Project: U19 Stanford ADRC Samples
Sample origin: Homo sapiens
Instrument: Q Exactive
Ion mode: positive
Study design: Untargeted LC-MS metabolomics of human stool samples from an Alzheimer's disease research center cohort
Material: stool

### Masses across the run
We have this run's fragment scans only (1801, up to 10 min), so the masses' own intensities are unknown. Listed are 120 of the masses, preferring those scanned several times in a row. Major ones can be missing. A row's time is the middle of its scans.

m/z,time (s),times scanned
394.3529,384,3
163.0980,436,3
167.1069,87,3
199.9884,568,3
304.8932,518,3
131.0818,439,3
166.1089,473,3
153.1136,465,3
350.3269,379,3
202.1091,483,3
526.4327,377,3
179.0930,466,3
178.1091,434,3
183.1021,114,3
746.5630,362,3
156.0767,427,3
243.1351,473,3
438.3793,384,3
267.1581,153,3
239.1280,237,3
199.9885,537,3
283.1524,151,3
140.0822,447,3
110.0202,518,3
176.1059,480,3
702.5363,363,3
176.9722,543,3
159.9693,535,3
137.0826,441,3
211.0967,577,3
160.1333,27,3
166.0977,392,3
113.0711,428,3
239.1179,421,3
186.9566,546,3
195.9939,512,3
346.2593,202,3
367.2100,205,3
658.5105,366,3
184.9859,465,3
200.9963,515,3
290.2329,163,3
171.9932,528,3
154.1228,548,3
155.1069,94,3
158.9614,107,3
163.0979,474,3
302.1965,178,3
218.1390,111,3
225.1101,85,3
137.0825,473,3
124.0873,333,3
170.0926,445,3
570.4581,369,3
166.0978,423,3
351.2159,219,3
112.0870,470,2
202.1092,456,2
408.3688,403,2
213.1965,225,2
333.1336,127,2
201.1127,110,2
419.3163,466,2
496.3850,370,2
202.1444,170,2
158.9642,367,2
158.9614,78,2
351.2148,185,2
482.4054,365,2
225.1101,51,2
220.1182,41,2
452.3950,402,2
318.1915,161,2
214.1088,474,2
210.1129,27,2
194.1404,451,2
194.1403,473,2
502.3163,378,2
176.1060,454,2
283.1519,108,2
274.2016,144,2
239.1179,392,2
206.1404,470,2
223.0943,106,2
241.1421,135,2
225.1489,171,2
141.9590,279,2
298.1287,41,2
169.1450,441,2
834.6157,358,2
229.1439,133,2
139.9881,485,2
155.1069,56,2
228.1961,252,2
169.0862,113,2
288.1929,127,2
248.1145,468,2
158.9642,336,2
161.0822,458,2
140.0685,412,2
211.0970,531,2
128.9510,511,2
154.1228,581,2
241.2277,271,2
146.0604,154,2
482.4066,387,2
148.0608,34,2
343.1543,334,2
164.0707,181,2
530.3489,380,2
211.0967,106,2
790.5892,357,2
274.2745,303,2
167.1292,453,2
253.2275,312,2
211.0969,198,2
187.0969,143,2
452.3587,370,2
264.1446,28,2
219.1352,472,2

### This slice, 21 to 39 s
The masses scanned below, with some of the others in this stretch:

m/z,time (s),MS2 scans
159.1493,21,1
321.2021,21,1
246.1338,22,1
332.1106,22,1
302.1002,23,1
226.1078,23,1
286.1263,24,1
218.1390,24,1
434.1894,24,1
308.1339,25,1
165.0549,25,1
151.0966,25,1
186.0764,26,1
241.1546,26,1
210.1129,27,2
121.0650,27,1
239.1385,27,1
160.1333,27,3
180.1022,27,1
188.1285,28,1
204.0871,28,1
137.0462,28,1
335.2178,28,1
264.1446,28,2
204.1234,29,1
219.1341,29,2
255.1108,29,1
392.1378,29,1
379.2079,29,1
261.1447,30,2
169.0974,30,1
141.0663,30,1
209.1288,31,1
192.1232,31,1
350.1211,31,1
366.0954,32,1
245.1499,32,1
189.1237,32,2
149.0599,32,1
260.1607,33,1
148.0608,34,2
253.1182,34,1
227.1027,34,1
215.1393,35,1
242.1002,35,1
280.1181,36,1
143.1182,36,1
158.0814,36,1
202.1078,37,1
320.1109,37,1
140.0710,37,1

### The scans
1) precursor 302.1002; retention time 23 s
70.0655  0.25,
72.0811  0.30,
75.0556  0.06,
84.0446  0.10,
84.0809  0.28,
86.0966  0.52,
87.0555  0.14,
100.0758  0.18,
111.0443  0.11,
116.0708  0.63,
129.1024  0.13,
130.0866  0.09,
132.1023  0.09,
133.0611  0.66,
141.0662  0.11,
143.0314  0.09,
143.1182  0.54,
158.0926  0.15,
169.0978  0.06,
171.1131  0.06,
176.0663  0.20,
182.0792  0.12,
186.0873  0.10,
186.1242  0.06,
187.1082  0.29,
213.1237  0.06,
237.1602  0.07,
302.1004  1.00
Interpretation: Likely formula C11H21NO6 ([M+K]+, ion C11H21KNO6+). Likely class: Carboxylic acids and derivatives. This ion alone may not settle the call.
Annotated peaks:
- 70.0655 C4H8N+
- 72.0811 C4H10N+
- 84.0446 C4H6NO+
- 84.0809 C5H10N+
- 86.0966 C5H12N+
- 100.0758 C5H10NO+
- 111.0443 C6H7O2+
- 116.0708 C5H10NO2+
- 130.0866 C6H12NO2+
- 132.1023 C6H14NO2+
- 302.1004 precursor

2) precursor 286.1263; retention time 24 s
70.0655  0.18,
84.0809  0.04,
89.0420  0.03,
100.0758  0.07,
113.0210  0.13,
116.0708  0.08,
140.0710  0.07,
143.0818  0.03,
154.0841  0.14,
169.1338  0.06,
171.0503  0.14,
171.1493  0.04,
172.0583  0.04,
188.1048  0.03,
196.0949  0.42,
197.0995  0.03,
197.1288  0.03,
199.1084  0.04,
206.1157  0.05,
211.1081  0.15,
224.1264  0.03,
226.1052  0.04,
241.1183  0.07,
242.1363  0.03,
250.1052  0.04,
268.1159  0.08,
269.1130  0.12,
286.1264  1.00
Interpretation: Comes out with scan 1, and together they fit one molecule, C11H21NO6, as [M+K]+ there and [M+Na]+ here. So this ion is probably C11H21NNaO6+.
Annotated peaks:
- 70.0655 C4H8N+
- 84.0809 C5H10N+
- 100.0758 C5H10NO+
- 113.0210 C3H6NaO3+
- 116.0708 C5H10NO2+
- 140.0710 C7H10NO2+
- 154.0841 C6H13NNaO2+
- 172.0583 C5H11NNaO4+
- 196.0949 C8H15NNaO3+
- 206.1157 C10H17NNaO2+
- 224.1264 C10H19NNaO3+
- 226.1052 C9H17NNaO4+
- 242.1363 C10H21NNaO4+
- 268.1159 C11H19NNaO5+
- 286.1264 precursor

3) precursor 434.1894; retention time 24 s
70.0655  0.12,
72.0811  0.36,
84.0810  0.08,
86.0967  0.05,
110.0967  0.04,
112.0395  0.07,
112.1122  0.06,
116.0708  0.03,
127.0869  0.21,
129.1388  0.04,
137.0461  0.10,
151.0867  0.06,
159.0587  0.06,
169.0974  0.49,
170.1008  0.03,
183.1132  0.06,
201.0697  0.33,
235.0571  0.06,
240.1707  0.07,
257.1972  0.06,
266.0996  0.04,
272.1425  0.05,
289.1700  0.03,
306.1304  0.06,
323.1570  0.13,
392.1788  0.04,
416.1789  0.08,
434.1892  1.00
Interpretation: Likely formula C17H31N5O4S2 ([M+H]+, ion C17H32N5O4S2+). Likely class: Carboxylic acids and derivatives.
Annotated peaks:
- 70.0655 C4H8N+
- 72.0811 C4H10N+
- 84.0810 C5H10N+
- 86.0967 C5H12N+
- 110.0967 C7H12N+
- 112.0395 C5H6NO2+
- 112.1122 C7H14N+
- 116.0708 C5H10NO2+
- 127.0869 C6H11N2O+
- 129.1388 C7H17N2+
- 151.0867 C8H11N2O+
- 159.0587 C6H11N2OS+
- 169.0974 C8H13N2O2+
- 183.1132 C9H15N2O2+
- 240.1707 C12H22N3O2+
- 257.1972 C12H25N4O2+
- 266.0996 C9H20N3O2S2+
- 272.1425 C12H22N3O2S+
- 289.1700 C12H25N4O2S+
- 306.1304 C12H24N3O2S2+
- 323.1570 C12H27N4O2S2+
- 392.1788 C15H30N5O3S2+
- 416.1789 C17H30N5O3S2+
- 434.1892 precursor

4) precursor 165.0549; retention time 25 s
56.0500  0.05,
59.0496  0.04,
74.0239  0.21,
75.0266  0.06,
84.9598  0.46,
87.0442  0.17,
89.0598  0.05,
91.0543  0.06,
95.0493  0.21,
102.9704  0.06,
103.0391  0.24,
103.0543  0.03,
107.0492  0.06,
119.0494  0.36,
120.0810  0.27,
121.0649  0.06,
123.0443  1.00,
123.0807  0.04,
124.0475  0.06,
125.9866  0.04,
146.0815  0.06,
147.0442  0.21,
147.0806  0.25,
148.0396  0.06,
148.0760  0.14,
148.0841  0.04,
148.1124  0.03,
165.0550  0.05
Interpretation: Precursor loses H2O to 147.0442, C2H2O to 123.0443, CH2O2 to 119.0494. Small ions: 123.0443 C7H7O2+, 121.0649 C8H9O+, 107.0492 C7H7O+, 95.0493 C6H7O+, 91.0543 C7H7+, 87.0442 C4H7O2+, 56.0500 C3H6N+. No confident formula. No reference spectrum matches.

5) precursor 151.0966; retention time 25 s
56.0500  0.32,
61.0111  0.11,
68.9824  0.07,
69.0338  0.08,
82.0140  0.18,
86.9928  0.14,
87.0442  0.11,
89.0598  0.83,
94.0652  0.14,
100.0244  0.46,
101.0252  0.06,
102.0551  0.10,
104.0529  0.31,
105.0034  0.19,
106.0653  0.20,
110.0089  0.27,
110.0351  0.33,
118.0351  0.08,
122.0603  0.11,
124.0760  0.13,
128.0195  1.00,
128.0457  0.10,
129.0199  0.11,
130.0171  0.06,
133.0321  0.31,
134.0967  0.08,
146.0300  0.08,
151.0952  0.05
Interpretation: The ion is C6H15O4+. A better scan would help confirm this. Much of the strong signal is not assigned to this ion.

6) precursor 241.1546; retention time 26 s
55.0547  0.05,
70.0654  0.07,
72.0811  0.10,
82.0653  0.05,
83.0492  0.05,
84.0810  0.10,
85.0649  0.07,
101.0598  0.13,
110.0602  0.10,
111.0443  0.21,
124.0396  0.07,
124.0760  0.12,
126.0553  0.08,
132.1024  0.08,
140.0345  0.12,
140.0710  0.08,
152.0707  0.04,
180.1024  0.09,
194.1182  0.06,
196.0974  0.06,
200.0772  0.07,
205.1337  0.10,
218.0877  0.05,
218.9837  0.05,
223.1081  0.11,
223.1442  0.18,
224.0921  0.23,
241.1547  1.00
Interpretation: The ion is C12H21N2O3+. A better scan would help confirm this.
Annotated peaks:
- 55.0547 C4H7+
- 70.0654 C4H8N+
- 72.0811 C4H10N+
- 82.0653 C5H8N+
- 83.0492 C5H7O+
- 84.0810 C5H10N+
- 85.0649 C5H9O+
- 101.0598 C5H9O2+
- 110.0602 C6H8NO+
- 111.0443 C6H7O2+
- 124.0396 C6H6NO2+
- 124.0760 C7H10NO+
- 126.0553 C6H8NO2+
- 132.1024 C6H14NO2+
- 140.0345 C6H6NO3+
- 140.0710 C7H10NO2+
- 152.0707 C8H10NO2+
- 180.1024 C10H14NO2+
- 194.1182 C11H16NO2+
- 196.0974 C10H14NO3+
- 205.1337 C12H17N2O+
- 223.1442 C12H19N2O2+
- 241.1547 precursor

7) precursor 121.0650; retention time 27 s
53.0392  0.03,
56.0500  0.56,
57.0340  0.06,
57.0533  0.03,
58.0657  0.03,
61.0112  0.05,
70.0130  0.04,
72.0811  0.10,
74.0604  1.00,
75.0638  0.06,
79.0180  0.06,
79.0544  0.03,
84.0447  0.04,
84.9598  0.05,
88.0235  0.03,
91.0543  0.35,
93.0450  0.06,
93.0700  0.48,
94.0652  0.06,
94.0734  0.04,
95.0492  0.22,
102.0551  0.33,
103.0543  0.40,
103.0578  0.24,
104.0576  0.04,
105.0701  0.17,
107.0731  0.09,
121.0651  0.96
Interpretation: The ion is C8H9O+.

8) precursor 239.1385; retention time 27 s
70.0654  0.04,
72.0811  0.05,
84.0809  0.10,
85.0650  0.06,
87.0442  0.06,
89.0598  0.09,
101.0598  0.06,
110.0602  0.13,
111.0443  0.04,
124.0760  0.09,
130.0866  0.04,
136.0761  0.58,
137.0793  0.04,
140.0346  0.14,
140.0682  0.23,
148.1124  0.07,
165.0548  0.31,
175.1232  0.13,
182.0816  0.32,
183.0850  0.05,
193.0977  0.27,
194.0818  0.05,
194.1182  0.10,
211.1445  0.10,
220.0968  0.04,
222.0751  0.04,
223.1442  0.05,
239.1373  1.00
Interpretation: Precursor loses CO to 211.1445, CH3NO to 194.1182, C2H6O to 193.0977, CH2O2 + H2O to 175.1232. Formula candidates: C12H19N2O3+ 0.87. If right, neutral C12H18N2O3, [M+H]+. Under C12H19N2O3+: assigned product ions: 211.1445 C11H19N2O2+, 194.1182 C11H16NO2+, 194.0818 C10H12NO3+, 193.0977 C10H13N2O2+, 182.0816 C9H12NO3+, 175.1232 C11H15N2+, 165.0548 C9H9O3+, 148.1124 C10H14N+, 140.0346 C6H6NO3+, 136.0761 C8H10NO+, 130.0866 C6H12NO2+, 124.0760 C7H10NO+, 111.0443 C6H7O2+, 110.0602 C6H8NO+, 101.0598 C5H9O2+, 87.0442 C4H7O2+, 85.0650 C5H9O+, 84.0809 C5H10N+, 72.0811 C4H10N+, 70.0654 C4H8N+. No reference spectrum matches.

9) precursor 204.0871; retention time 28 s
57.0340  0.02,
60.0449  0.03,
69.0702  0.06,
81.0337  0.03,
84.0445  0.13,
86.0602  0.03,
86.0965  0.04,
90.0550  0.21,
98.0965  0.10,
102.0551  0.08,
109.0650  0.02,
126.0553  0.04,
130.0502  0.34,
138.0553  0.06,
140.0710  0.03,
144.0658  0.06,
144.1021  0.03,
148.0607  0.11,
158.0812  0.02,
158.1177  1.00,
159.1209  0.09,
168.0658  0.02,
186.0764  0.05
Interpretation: The ion is C8H14NO5+.

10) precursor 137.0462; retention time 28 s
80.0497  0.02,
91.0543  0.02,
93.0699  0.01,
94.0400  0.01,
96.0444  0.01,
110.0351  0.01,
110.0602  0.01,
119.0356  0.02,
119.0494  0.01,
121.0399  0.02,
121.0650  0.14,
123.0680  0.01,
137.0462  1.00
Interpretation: The ion is C5H5N4O+.

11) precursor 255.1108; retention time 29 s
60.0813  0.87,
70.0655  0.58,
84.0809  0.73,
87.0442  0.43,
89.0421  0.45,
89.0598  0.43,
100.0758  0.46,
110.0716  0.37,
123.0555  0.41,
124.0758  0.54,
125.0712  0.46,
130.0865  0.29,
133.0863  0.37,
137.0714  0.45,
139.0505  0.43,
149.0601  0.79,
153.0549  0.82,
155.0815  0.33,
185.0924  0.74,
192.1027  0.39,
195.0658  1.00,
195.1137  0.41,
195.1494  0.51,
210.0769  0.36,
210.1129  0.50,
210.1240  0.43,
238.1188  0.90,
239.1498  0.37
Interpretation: Ion formula probably C10H20KN2O3+. This ion alone may not settle the call.
Annotated peaks:
- 60.0813 C3H10N+
- 70.0655 C4H8N+
- 84.0809 C5H10N+
- 87.0442 C4H7O2+
- 89.0598 C4H9O2+
- 100.0758 C5H10NO+
- 123.0555 C6H7N2O+
- 124.0758 C7H10NO+
- 125.0712 C6H9N2O+
- 130.0865 C6H12NO2+
- 133.0863 C6H13O3+
- 137.0714 C7H9N2O+
- 155.0815 C7H11N2O2+

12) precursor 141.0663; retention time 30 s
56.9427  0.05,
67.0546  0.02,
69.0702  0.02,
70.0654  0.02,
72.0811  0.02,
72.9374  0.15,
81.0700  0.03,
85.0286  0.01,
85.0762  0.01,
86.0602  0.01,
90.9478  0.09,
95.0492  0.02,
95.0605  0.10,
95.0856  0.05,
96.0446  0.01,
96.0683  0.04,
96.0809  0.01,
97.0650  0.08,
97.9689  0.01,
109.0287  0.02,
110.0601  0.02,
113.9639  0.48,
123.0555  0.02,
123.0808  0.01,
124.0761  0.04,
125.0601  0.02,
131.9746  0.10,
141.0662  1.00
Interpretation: Ion formula probably C6H9N2O2+.

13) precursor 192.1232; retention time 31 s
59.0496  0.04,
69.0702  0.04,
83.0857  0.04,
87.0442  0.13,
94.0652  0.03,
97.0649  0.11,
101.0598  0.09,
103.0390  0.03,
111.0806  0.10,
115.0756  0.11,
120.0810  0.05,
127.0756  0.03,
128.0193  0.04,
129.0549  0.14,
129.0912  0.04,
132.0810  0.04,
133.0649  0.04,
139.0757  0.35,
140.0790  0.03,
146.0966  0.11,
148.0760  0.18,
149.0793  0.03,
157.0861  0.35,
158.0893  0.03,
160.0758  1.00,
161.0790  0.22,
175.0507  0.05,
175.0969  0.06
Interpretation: Likely formula C8H14O4 ([M+NH4]+, ion C8H18NO4+).

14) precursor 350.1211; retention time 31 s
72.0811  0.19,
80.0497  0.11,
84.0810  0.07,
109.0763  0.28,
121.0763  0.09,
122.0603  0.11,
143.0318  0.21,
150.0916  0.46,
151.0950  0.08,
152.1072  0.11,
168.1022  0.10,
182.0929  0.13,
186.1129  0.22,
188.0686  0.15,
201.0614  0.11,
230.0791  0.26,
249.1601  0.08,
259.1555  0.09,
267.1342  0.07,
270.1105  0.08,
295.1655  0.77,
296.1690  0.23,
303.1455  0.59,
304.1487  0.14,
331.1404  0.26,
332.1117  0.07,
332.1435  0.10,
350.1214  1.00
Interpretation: The ion is C15H21NNaO7+. A better scan would help confirm this.

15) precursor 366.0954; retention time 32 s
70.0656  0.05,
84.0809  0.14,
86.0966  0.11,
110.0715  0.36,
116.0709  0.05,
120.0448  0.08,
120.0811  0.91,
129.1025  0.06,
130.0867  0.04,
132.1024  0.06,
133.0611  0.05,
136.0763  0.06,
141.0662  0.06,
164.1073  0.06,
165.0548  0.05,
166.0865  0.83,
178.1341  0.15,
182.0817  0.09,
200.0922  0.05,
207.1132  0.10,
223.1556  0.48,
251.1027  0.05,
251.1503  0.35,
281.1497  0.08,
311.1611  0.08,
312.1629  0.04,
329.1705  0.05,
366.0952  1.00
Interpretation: Small ions: 164.1073 C10H14NO+, 141.0662 C6H9N2O2+, 136.0763 C8H10NO+, 132.1024 C6H14NO2+, 129.1025 C6H13N2O+, 120.0811 C8H10N+, 116.0709 C5H10NO2+, 110.0715 C5H8N3+, 86.0966 C5H12N+, 84.0809 C5H10N+, 70.0656 C4H8N+. Possible markers: 120.0811 (phenylalanine immonium), 110.0715 (histidine immonium), 84.0809 (lysine or pipecolate immonium). No confident formula. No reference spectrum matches.

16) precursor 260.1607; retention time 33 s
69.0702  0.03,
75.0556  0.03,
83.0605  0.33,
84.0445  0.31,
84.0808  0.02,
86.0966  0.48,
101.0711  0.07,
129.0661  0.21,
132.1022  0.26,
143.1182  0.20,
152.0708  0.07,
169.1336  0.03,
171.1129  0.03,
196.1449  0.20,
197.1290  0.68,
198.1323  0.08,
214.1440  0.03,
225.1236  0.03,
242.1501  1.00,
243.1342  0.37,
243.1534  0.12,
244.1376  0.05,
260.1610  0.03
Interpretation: Likely formula C11H21N3O4 ([M+H]+, ion C11H22N3O4+). Likely class: Carboxylic acids and derivatives.
Annotated peaks:
- 83.0605 C4H7N2+
- 84.0445 C4H6NO+
- 86.0966 C5H12N+
- 101.0711 C4H9N2O+
- 129.0661 C5H9N2O2+
- 132.1022 C6H14NO2+
- 143.1182 C7H15N2O+
- 152.0708 C8H10NO2+
- 196.1449 C10H18N3O+
- 197.1290 C10H17N2O2+
- 242.1501 C11H20N3O3+
- 243.1342 C11H19N2O4+
- 260.1610 precursor
Chance of each structure for C11H21N3O4 [M+H]+:
- Gln-Ile, CCC(C)C(NC(=O)C(N)CCC(N)=O)C(=O)O, p=10%
- Gln-Leu, CC(C)CC(NC(=O)C(N)CCC(N)=O)C(=O)O, p=6%
- other, p=84%

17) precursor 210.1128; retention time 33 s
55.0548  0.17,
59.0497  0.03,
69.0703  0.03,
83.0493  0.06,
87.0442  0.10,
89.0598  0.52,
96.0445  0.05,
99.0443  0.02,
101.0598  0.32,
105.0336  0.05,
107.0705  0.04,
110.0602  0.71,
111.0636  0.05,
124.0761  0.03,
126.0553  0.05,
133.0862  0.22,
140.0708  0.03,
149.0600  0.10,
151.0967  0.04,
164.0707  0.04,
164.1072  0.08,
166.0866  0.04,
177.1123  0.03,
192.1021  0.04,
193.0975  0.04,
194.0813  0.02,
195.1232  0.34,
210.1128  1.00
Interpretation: The ion is C11H16NO3+.
Annotated peaks:
- 55.0548 C4H7+
- 59.0497 C3H7O+
- 69.0703 C5H9+
- 83.0493 C5H7O+
- 87.0442 C4H7O2+
- 96.0445 C5H6NO+
- 101.0598 C5H9O2+
- 105.0336 C7H5O+
- 107.0705 C4H11O3+
- 110.0602 C6H8NO+
- 124.0761 C7H10NO+
- 126.0553 C6H8NO2+
- 149.0600 C9H9O2+
- 164.0707 C9H10NO2+
- 164.1072 C10H14NO+
- 166.0866 C9H12NO2+
- 192.1021 C11H14NO2+
- 210.1128 precursor

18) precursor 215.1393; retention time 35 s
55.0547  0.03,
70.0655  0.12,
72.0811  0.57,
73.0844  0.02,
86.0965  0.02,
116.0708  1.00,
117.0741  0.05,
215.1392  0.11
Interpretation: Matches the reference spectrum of Valylproline. Formula C10H18N2O3, ion [M+H]+, structure CC(C)C(N)C(=O)N1CCCC1C(=O)O. Belongs to Carboxylic acids and derivatives.
Annotated peaks:
- 55.0547 C4H7+
- 70.0655 C4H8N+ pyrrolinium (proline/pyrrolidine immonium)
- 72.0811 C4H10N+ valine immonium
- 86.0965 C5H12N+
- 116.0708 C5H10NO2+ (piece *N1CCCC1C(=O)O)
- 215.1392 precursor

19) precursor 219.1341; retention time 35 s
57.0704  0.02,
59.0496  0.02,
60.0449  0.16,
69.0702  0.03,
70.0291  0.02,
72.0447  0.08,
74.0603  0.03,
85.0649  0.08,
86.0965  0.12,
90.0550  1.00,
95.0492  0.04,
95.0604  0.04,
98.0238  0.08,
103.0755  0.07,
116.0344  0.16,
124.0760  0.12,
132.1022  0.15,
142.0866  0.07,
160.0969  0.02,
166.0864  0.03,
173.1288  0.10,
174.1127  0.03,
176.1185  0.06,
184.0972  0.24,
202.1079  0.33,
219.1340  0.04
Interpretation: The ion is C9H19N2O4+. Likely class: Carboxylic acids and derivatives.
Annotated peaks:
- 60.0449 C2H6NO+
- 72.0447 C3H6NO+
- 85.0649 C5H9O+
- 86.0965 C5H12N+
- 90.0550 C3H8NO2+
- 95.0604 C5H7N2+
- 98.0238 C4H4NO2+
- 103.0755 C5H11O2+
- 116.0344 C4H6NO3+
- 124.0760 C7H10NO+
- 132.1022 C6H14NO2+
- 142.0866 C7H12NO2+
- 173.1288 C8H17N2O2+
- 184.0972 C9H14NO3+
- 202.1079 C9H16NO4+
- 219.1340 precursor

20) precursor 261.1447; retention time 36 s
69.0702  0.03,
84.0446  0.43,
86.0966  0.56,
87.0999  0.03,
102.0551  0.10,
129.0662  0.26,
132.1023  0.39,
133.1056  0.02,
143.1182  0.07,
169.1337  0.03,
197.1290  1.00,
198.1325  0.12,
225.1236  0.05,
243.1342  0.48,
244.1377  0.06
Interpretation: Likely formula C11H20N2O5 ([M+H]+, ion C11H21N2O5+). Likely class: Carboxylic acids and derivatives.
Annotated peaks:
- 84.0446 C4H6NO+
- 86.0966 C5H12N+
- 102.0551 C4H8NO2+
- 129.0662 C5H9N2O2+
- 132.1023 C6H14NO2+
- 143.1182 C7H15N2O+
- 197.1290 C10H17N2O2+
- 225.1236 C11H17N2O3+
- 243.1342 C11H19N2O4+
Chance of each structure for C11H20N2O5 [M+H]+:
- glutamylisoleucine, CCC(C)C(NC(=O)C(N)CCC(=O)O)C(=O)O, p=43%
- Glu-Leu, CC(C)CC(NC(=O)C(N)CCC(=O)O)C(=O)O, p=3%
- gamma-Glu-Ile, CCC(C)C(NC(=O)CCC(N)C(=O)O)C(=O)O, p=3%
- other, p=51%

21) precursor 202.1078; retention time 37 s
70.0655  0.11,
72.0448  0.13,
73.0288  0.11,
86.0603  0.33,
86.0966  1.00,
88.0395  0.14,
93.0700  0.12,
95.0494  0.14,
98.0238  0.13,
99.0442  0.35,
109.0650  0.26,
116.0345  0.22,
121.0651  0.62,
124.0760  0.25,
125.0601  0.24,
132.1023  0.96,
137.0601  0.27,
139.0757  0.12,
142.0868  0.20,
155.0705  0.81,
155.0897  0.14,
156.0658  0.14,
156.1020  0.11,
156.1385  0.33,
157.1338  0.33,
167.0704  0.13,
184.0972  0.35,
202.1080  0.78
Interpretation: The ion is C9H16NO4+.
Annotated peaks:
- 70.0655 C4H8N+
- 72.0448 C3H6NO+
- 73.0288 C3H5O2+
- 86.0603 C4H8NO+
- 86.0966 C5H12N+
- 88.0395 C3H6NO2+
- 93.0700 C7H9+
- 95.0494 C6H7O+
- 98.0238 C4H4NO2+
- 99.0442 C5H7O2+
- 109.0650 C7H9O+
- 116.0345 C4H6NO3+
- 121.0651 C8H9O+
- 124.0760 C7H10NO+
- 125.0601 C7H9O2+
- 132.1023 C6H14NO2+
- 137.0601 C8H9O2+
- 139.0757 C8H11O2+
- 142.0868 C7H12NO2+
- 155.0705 C8H11O3+
- 156.0658 C7H10NO3+
- 156.1020 C8H14NO2+
- 167.0704 C9H11O3+
- 184.0972 C9H14NO3+
- 202.1080 precursor

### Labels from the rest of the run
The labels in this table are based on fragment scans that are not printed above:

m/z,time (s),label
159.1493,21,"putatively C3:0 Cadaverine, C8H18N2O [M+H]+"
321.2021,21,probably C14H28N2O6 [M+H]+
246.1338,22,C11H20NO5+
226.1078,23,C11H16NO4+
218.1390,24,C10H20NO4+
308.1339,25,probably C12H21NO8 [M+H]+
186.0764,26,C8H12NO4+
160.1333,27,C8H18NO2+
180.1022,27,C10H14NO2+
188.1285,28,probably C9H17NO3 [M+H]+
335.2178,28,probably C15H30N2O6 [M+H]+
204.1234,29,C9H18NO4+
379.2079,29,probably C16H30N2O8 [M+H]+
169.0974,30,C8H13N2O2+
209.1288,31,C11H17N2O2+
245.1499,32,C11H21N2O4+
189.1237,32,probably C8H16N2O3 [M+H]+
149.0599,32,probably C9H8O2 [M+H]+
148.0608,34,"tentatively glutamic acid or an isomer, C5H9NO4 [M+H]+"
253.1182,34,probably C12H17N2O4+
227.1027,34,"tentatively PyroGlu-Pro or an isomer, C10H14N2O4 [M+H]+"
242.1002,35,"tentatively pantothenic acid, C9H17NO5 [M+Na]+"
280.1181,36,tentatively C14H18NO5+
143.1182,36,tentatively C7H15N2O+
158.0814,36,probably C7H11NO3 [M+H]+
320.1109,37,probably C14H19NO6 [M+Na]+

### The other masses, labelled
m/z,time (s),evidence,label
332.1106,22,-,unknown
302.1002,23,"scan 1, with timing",probably [M+K]+ of the molecule that gives 286.1263 (C11H21NO6)
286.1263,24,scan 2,probably C11H21NO6 [M+Na]+
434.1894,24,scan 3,probably C17H31N5O4S2 [M+H]+
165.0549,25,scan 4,unknown
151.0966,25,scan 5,probably C6H15O4+ (the spectrum may be mixed)
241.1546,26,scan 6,probably C12H21N2O3+
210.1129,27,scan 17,C11H16NO3+
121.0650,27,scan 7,probably C8H9O+
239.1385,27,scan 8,unknown
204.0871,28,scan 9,probably C8H14NO5+
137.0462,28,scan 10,probably C5H5N4O+
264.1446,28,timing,probably [M+H]+ of the molecule that gives 286.1263 (C11H21NO6)
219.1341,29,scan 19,C9H19N2O4+
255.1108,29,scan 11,tentatively C10H20KN2O3+
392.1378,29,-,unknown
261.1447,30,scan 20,probably C11H20N2O5 [M+H]+
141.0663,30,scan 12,tentatively C6H9N2O2+
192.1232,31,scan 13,probably C8H14O4 [M+NH4]+
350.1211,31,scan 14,probably C15H21NNaO7+
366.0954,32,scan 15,unknown
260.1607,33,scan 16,probably C11H21N3O4 [M+H]+
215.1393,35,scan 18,"putatively Valylproline, C10H18N2O3 [M+H]+"
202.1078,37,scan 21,C9H16NO4+
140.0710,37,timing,probably [M+H-H2O]+ of the molecule that gives 158.0814 (C7H11NO3)

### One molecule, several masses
- At 24 s, 3 masses probably come from one molecule, C11H21NO6: 286.1263 [M+Na]+, 264.1446 [M+H]+ and 302.1002 [M+K]+.
- At 36 s, 2 masses probably come from one molecule, C7H11NO3: 158.0814 [M+H]+ and 140.0710 [M+H-H2O]+.